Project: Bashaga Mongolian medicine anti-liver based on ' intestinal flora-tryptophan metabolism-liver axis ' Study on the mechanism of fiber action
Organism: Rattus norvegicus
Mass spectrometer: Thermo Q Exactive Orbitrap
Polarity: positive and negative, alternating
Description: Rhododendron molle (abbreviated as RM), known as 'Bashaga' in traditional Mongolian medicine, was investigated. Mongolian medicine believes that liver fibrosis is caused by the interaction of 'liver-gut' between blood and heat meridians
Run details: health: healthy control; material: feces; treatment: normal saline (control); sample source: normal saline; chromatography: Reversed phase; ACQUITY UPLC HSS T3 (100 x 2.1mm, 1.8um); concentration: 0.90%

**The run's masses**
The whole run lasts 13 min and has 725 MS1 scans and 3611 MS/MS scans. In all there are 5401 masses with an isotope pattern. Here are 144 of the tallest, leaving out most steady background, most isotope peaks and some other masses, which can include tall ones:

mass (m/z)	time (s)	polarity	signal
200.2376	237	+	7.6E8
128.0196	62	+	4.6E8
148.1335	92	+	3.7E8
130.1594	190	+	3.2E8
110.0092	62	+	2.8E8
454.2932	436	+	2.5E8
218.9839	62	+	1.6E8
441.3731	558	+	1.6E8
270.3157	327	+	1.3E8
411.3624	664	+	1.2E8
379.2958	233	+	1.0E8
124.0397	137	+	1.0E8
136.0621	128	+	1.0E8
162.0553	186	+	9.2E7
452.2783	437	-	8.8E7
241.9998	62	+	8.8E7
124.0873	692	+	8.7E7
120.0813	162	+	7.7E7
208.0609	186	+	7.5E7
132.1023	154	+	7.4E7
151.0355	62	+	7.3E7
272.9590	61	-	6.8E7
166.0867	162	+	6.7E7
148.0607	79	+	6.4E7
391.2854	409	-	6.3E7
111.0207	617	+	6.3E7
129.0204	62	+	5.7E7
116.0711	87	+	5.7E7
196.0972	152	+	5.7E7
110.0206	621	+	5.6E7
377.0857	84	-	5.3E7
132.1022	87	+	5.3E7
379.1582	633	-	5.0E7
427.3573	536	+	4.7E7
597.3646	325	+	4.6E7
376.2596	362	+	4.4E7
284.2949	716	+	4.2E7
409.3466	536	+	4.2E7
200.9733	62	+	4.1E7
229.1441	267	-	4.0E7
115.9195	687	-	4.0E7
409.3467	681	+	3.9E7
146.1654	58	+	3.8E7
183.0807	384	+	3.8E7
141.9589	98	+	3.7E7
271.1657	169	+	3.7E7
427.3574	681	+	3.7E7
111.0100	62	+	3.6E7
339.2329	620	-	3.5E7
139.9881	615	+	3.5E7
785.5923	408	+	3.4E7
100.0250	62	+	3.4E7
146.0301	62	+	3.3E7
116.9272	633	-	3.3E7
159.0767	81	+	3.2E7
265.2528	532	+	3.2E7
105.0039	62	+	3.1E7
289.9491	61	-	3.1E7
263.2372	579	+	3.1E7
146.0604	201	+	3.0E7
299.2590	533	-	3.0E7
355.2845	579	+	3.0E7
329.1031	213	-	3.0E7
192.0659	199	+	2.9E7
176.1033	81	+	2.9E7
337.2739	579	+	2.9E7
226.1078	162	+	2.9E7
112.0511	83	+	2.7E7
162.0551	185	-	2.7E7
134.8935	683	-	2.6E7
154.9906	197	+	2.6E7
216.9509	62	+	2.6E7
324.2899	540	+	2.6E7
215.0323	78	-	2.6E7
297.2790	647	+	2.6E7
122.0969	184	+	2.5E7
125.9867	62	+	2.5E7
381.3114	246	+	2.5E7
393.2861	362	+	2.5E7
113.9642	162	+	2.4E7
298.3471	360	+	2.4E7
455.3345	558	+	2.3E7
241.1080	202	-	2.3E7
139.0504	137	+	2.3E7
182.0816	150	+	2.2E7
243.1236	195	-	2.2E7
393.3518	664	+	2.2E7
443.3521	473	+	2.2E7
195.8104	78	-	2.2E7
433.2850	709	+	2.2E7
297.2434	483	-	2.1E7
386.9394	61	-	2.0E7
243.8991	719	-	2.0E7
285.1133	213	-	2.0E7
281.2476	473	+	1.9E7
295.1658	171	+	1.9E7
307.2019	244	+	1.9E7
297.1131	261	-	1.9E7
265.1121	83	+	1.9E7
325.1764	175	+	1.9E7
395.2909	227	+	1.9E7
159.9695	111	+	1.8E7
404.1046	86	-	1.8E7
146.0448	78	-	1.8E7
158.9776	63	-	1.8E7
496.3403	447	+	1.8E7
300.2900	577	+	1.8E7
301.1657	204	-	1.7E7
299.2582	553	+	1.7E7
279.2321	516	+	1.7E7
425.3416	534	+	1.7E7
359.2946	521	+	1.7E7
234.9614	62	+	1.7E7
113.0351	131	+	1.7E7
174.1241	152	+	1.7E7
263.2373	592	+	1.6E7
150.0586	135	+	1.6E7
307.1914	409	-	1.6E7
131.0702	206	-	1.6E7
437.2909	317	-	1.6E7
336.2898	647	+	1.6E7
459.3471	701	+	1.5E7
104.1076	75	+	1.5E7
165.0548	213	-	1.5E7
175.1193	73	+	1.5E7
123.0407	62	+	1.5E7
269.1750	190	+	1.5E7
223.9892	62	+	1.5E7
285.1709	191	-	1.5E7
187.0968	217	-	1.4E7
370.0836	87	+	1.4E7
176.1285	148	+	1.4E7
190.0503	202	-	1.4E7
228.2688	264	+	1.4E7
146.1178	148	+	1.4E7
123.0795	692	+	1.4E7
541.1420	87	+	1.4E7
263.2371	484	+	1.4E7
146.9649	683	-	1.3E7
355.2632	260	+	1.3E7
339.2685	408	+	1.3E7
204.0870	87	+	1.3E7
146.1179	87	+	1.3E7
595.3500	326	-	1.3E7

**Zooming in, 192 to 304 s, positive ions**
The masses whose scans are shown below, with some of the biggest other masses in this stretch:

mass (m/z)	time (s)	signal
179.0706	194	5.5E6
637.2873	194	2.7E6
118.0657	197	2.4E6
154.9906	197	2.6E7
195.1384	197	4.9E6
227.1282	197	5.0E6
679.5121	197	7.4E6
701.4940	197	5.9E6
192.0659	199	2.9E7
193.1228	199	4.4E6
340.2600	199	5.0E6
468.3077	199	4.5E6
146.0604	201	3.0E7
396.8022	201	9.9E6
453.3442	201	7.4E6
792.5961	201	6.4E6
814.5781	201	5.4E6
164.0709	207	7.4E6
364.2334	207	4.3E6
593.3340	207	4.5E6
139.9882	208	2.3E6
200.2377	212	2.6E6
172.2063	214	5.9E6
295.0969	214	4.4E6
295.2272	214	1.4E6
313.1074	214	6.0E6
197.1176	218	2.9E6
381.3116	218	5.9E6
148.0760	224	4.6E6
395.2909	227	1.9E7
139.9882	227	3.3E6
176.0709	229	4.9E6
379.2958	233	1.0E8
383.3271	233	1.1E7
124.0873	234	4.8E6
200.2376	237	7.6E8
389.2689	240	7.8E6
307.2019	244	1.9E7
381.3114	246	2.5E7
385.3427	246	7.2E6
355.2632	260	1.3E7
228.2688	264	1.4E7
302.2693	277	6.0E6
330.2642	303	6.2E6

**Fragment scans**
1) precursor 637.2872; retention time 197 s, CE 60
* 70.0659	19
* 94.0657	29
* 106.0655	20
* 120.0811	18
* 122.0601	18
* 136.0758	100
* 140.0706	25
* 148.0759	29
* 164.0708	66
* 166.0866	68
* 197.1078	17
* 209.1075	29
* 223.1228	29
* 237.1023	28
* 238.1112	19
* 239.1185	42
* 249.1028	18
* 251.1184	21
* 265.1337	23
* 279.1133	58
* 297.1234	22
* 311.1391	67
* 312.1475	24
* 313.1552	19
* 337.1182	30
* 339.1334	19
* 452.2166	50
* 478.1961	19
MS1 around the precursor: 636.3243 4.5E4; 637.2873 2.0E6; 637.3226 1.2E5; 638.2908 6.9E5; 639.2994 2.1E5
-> Ion C33H41N4O9+, likely [M+H]+ of C33H40N4O9; structure open. Confidence 0.87. Class: Tetrapyrroles and derivatives.
Candidates for C33H40N4O9 [M+H]+, with the chance of each: CC1=C(CCC(=O)O)C(=Cc2[nH]c(CC3NC(=O)C(C(O)CO)=C3C)c(C)c2CCC(=O)O)N=C1C=C1NC(=O)C(C)=C1CCO (in silico) (0.06); Cc1c(C=O)[nH]c(Cc2[nH]c3c(c2C)C(=O)C(C(=O)O)C3c2[nH]c(CC3NC(=O)C(CO)C3C)c(C)c2CCC(=O)O)c1CCO (in silico) (0.05); other (0.89)
Assigned peaks: 70.0659 C4H8N+; 94.0657 C6H8N+; 106.0655 C7H8N+; 120.0811 C8H10N+; 122.0601 C7H8NO+; 136.0758 C8H10NO+; 140.0706 C7H10NO2+; 148.0759 C9H10NO+; 164.0708 C9H10NO2+; 166.0866 C9H12NO2+; 197.1078 C13H13N2+; 209.1075 C14H13N2+; 238.1112 C15H14N2O+•; 239.1185 C15H15N2O+; 249.1028 C16H13N2O+; 251.1184 C16H15N2O+; 279.1133 C17H15N2O2+; 297.1234 C14H19NO6+•; 311.1391 C15H21NO6+•; 312.1475 C18H20N2O3+•; 313.1552 C18H21N2O3+; 337.1182 C16H19NO7+•; 339.1334 C16H21NO7+•; 452.2166 C22H32N2O8+•; 478.1961 C23H30N2O9+•

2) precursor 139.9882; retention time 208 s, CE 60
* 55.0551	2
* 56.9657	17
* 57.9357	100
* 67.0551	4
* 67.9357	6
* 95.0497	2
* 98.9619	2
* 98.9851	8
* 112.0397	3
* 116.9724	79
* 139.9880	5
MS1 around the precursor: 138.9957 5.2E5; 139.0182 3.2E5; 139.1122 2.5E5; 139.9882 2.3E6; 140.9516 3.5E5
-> Reads as inorganic or metal-containing ion. Confidence 0.80.

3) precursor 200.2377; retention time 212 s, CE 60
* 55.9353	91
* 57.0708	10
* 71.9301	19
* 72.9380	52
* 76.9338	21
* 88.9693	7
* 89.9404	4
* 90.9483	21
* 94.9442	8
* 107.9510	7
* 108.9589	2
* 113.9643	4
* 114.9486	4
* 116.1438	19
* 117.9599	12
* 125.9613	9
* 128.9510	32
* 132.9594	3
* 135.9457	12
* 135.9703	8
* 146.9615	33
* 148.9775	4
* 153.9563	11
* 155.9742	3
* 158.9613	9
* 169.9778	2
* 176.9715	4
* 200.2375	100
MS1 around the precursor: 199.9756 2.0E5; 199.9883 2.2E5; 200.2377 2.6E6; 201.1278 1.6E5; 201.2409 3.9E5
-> Tentative composition C13H30N+. Much of the strong signal is not assigned to this ion.

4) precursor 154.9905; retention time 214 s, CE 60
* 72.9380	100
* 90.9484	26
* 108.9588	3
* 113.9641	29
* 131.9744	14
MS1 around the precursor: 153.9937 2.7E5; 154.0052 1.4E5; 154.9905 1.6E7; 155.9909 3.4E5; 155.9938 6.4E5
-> Reads as inorganic or metal-containing ion. Confidence 0.80.

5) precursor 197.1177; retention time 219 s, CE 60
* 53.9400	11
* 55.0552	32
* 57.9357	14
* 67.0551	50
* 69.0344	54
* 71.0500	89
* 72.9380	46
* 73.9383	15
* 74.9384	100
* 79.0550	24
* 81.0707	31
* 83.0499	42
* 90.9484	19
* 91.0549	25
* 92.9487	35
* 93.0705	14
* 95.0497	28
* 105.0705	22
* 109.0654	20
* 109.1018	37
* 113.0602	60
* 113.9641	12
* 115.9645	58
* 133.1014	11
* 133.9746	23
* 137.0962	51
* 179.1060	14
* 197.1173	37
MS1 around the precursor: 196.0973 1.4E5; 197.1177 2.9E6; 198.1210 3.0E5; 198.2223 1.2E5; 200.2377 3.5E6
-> Tentative composition C11H17O3+. Confidence 0.54.
Assigned peaks: 55.0552 C4H7+ (C7H10O3 lost); 67.0551 C5H7+ (C6H10O3 lost); 69.0344 C4H5O+ (C7H12O2 lost); 71.0500 C4H7O+ (C7H10O2 lost); 79.0550 C6H7+ (C5H10O3 lost); 81.0707 C6H9+ (C5H8O3 lost); 83.0499 C5H7O+ (C6H10O2 lost); 91.0549 C7H7+ (C4H10O3 lost); 93.0705 C7H9+ (C4H8O3 lost); 95.0497 C6H7O+ (C5H10O2 lost); 105.0705 C8H9+ (C3H8O3 lost); 109.0654 C7H9O+ (C4H8O2 lost); 109.1018 C8H13+ (C3H4O3 lost); 113.0602 C6H9O2+ (C5H8O lost); 133.1014 C10H13+ (CH2O2 + H2O lost); 137.0962 C9H13O+ (C2H4O2 lost); 197.1173 C11H17O3+ (precursor)

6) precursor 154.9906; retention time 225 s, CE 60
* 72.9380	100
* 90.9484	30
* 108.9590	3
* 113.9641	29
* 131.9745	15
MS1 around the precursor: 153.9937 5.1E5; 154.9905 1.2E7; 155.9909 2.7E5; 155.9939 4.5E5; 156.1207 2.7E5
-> Reads as inorganic or metal-containing ion. Confidence 0.80.

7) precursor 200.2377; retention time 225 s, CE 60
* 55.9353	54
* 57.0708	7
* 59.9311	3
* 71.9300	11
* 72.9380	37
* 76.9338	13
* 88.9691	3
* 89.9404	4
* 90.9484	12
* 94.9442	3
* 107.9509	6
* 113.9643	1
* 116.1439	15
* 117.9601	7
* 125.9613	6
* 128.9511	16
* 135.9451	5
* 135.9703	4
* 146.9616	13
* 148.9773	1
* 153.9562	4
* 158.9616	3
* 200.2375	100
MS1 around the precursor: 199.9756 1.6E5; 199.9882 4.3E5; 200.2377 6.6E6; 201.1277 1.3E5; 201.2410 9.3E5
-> Tentative composition C13H30N+. Much of the strong signal is not assigned to this ion.

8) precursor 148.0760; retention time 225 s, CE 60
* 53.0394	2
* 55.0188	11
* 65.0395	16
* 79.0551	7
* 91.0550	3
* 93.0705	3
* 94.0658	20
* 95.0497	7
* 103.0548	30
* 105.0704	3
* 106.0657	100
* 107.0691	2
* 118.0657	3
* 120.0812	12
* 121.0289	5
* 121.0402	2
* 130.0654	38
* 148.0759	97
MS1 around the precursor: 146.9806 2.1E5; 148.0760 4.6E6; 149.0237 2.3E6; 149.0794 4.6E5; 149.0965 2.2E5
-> [M+H]+ of C9H9NO, probably O=C1CCc2ccccc2N1. Confidence 0.83. Class: Quinolines and derivatives.
Candidates for C9H9NO [M+H]+, with the chance of each: O=C1CCc2ccccc2N1 (0.83); other (0.17)
Assigned peaks: 55.0188 C3H3O+ (C6H7N lost); 65.0395 C5H5+ (C4H5NO lost); 79.0551 C6H7+ (C3H3NO lost); 94.0658 C6H8N+ (C3H2O lost); 95.0497 C6H7O+ (C3H3N lost); 103.0548 C8H7+ (CH3NO lost); 106.0657 C7H8N+ (C2H2O lost); 120.0812 C8H10N+ (CO lost); 130.0654 C9H8N+ (H2O lost); 148.0759 C9H10NO+ (precursor)

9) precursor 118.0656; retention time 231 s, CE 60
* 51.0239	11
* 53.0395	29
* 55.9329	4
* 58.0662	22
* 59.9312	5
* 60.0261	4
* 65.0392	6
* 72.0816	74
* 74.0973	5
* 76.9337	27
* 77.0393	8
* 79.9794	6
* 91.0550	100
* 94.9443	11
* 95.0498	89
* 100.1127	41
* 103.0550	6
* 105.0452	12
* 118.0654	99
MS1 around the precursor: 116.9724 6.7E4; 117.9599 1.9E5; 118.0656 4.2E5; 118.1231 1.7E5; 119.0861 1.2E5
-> Composition C8H8N+; not identified further. Possibly formed in the source. The spectrum may be mixed.

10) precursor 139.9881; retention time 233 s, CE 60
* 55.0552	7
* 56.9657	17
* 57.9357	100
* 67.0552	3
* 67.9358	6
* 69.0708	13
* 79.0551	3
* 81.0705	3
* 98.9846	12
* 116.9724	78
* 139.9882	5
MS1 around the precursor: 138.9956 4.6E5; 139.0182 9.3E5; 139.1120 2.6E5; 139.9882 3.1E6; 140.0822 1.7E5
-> Reads as inorganic or metal-containing ion. Confidence 0.80.

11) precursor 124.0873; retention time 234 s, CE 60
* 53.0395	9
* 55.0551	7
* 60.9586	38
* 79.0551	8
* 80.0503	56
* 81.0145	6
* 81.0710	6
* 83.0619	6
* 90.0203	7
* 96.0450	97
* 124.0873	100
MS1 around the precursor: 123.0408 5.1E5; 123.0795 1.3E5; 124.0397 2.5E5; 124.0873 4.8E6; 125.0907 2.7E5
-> Composition C6H10N3+; not identified further. A better scan would help confirm this.

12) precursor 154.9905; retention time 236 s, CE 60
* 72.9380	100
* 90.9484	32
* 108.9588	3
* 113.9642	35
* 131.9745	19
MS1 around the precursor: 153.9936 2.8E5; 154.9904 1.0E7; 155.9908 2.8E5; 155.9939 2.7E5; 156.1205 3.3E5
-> Reads as inorganic or metal-containing ion. Confidence 0.80.

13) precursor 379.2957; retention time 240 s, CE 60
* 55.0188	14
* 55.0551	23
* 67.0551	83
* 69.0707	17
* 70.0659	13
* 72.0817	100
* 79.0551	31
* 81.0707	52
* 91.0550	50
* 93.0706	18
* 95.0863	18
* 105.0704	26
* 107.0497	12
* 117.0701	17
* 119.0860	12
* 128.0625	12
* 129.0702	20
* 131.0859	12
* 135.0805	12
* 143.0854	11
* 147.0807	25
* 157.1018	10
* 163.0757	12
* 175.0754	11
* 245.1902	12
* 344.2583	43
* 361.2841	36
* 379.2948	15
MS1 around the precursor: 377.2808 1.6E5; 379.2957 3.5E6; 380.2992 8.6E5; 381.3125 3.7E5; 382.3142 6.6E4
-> Tentative composition C22H39N2O3+. A better scan would help confirm this. Confidence 0.76.
Assigned peaks: 55.0188 C3H3O+; 55.0551 C4H7+; 67.0551 C5H7+; 69.0707 C5H9+; 70.0659 C4H8N+; 72.0817 C4H10N+; 79.0551 C6H7+; 81.0707 C6H9+; 91.0550 C7H7+; 93.0706 C7H9+; 95.0863 C7H11+; 105.0704 C8H9+; 107.0497 C7H7O+; 117.0701 C9H9+; 119.0860 C9H11+; 128.0625 C10H8+•; 129.0702 C10H9+; 131.0859 C10H11+; 135.0805 C9H11O+; 143.0854 C11H11+; 147.0807 C10H11O+; 157.1018 C12H13+; 163.0757 C10H11O2+; 175.0754 C11H11O2+; 379.2948 C22H39N2O3+ (precursor)

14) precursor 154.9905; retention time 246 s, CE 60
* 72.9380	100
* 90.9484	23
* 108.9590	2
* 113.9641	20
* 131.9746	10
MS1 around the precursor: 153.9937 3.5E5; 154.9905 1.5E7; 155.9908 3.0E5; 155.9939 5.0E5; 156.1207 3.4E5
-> Reads as inorganic or metal-containing ion. Confidence 0.80.

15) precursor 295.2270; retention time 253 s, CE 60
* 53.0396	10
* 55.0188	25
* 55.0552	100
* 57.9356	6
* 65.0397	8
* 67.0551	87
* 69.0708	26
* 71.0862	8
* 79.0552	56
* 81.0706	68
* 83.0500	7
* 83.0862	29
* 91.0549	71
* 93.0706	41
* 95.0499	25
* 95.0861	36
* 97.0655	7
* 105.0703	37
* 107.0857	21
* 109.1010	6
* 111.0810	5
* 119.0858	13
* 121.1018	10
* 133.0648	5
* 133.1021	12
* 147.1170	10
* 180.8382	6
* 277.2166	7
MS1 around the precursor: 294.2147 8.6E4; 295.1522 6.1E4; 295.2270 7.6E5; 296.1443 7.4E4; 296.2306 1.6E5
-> Ion C18H31O3+, likely [M+H]+ of C18H30O3; structure open. Confidence 0.73.
Assigned peaks: 53.0396 C4H5+; 55.0188 C3H3O+; 55.0552 C4H7+; 65.0397 C5H5+; 67.0551 C5H7+; 69.0708 C5H9+; 71.0862 C5H11+; 79.0552 C6H7+; 81.0706 C6H9+; 83.0500 C5H7O+; 83.0862 C6H11+; 91.0549 C7H7+; 93.0706 C7H9+; 95.0499 C6H7O+; 95.0861 C7H11+; 97.0655 C6H9O+ (C12H22O2 lost); 105.0703 C8H9+ (C10H22O3 lost); 107.0857 C8H11+ (C10H20O3 lost); 109.1010 C8H13+ (C10H18O3 lost); 111.0810 C7H11O+ (C11H20O2 lost); 119.0858 C9H11+ (C9H20O3 lost); 121.1018 C9H13+ (C9H18O3 lost); 133.0648 C9H9O+; 133.1021 C10H13+ (C8H18O3 lost); 147.1170 C11H15+ (C7H16O3 lost)

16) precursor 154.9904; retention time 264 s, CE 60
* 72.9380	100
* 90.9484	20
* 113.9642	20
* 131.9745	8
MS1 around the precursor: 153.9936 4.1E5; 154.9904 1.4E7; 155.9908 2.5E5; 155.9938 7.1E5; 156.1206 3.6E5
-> Reads as inorganic or metal-containing ion. Confidence 0.80.

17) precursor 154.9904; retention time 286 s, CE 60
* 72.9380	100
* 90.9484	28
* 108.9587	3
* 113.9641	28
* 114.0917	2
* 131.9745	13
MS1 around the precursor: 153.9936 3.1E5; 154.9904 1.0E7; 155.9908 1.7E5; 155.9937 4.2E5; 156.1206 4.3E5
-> Reads as inorganic or metal-containing ion. Confidence 0.80.

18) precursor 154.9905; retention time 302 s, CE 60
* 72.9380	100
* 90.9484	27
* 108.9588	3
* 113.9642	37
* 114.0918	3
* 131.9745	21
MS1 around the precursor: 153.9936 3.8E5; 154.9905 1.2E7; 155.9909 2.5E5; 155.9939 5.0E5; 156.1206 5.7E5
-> Reads as inorganic or metal-containing ion. Confidence 0.80.

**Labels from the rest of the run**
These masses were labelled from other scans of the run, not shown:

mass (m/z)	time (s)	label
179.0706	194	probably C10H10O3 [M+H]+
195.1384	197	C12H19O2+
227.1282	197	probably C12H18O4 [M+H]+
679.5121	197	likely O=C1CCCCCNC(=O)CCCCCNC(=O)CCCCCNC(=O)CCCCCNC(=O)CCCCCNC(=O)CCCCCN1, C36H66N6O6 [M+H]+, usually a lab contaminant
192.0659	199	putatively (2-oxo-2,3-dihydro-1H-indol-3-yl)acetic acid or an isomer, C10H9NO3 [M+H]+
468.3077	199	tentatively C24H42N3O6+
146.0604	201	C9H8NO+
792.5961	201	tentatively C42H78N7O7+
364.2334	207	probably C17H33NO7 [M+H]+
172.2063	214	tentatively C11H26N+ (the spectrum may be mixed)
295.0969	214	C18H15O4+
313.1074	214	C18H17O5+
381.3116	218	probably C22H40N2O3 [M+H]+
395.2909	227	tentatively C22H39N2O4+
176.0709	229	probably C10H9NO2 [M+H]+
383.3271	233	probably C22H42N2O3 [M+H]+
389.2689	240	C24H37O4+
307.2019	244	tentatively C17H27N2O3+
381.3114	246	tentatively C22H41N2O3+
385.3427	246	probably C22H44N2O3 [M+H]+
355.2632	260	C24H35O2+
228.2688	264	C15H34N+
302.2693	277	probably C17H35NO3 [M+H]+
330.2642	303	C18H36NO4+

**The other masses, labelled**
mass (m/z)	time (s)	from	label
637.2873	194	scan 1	probably C33H40N4O9 [M+H]+
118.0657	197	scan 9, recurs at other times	probably C8H8N+ (the spectrum may be mixed) (perhaps background, or a peak's tail)
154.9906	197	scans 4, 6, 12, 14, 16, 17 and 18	probably an inorganic or metal-containing ion
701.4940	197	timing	probably [M+Na]+ of the molecule that gives 679.5121 (C36H66N6O6), usually a lab contaminant
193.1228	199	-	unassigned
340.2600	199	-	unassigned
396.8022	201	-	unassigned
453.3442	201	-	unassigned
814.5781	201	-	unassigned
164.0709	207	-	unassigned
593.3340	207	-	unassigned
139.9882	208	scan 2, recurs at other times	probably an inorganic or metal-containing ion (perhaps background, or a peak's tail)
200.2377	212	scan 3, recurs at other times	tentatively C13H30N+ (the spectrum may be mixed) (perhaps background, or a peak's tail)
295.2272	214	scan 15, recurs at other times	probably C18H30O3 [M+H]+ (perhaps background, or a peak's tail)
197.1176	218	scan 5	tentatively C11H17O3+
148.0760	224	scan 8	likely O=C1CCc2ccccc2N1, C9H9NO [M+H]+
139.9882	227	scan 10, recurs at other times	probably an inorganic or metal-containing ion (perhaps background, or a peak's tail)
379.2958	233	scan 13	tentatively C22H39N2O3+
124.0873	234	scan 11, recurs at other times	probably C6H10N3+ (perhaps background, or a peak's tail)
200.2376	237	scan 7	tentatively C13H30N+ (the spectrum may be mixed)

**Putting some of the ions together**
- At 197 s, 2 masses probably come from one molecule, likely O=C1CCCCCNC(=O)CCCCCNC(=O)CCCCCNC(=O)CCCCCNC(=O)CCCCCNC(=O)CCCCCN1 (C36H66N6O6), usually a lab contaminant: 679.5121 [M+H]+ and 701.4940 [M+Na]+.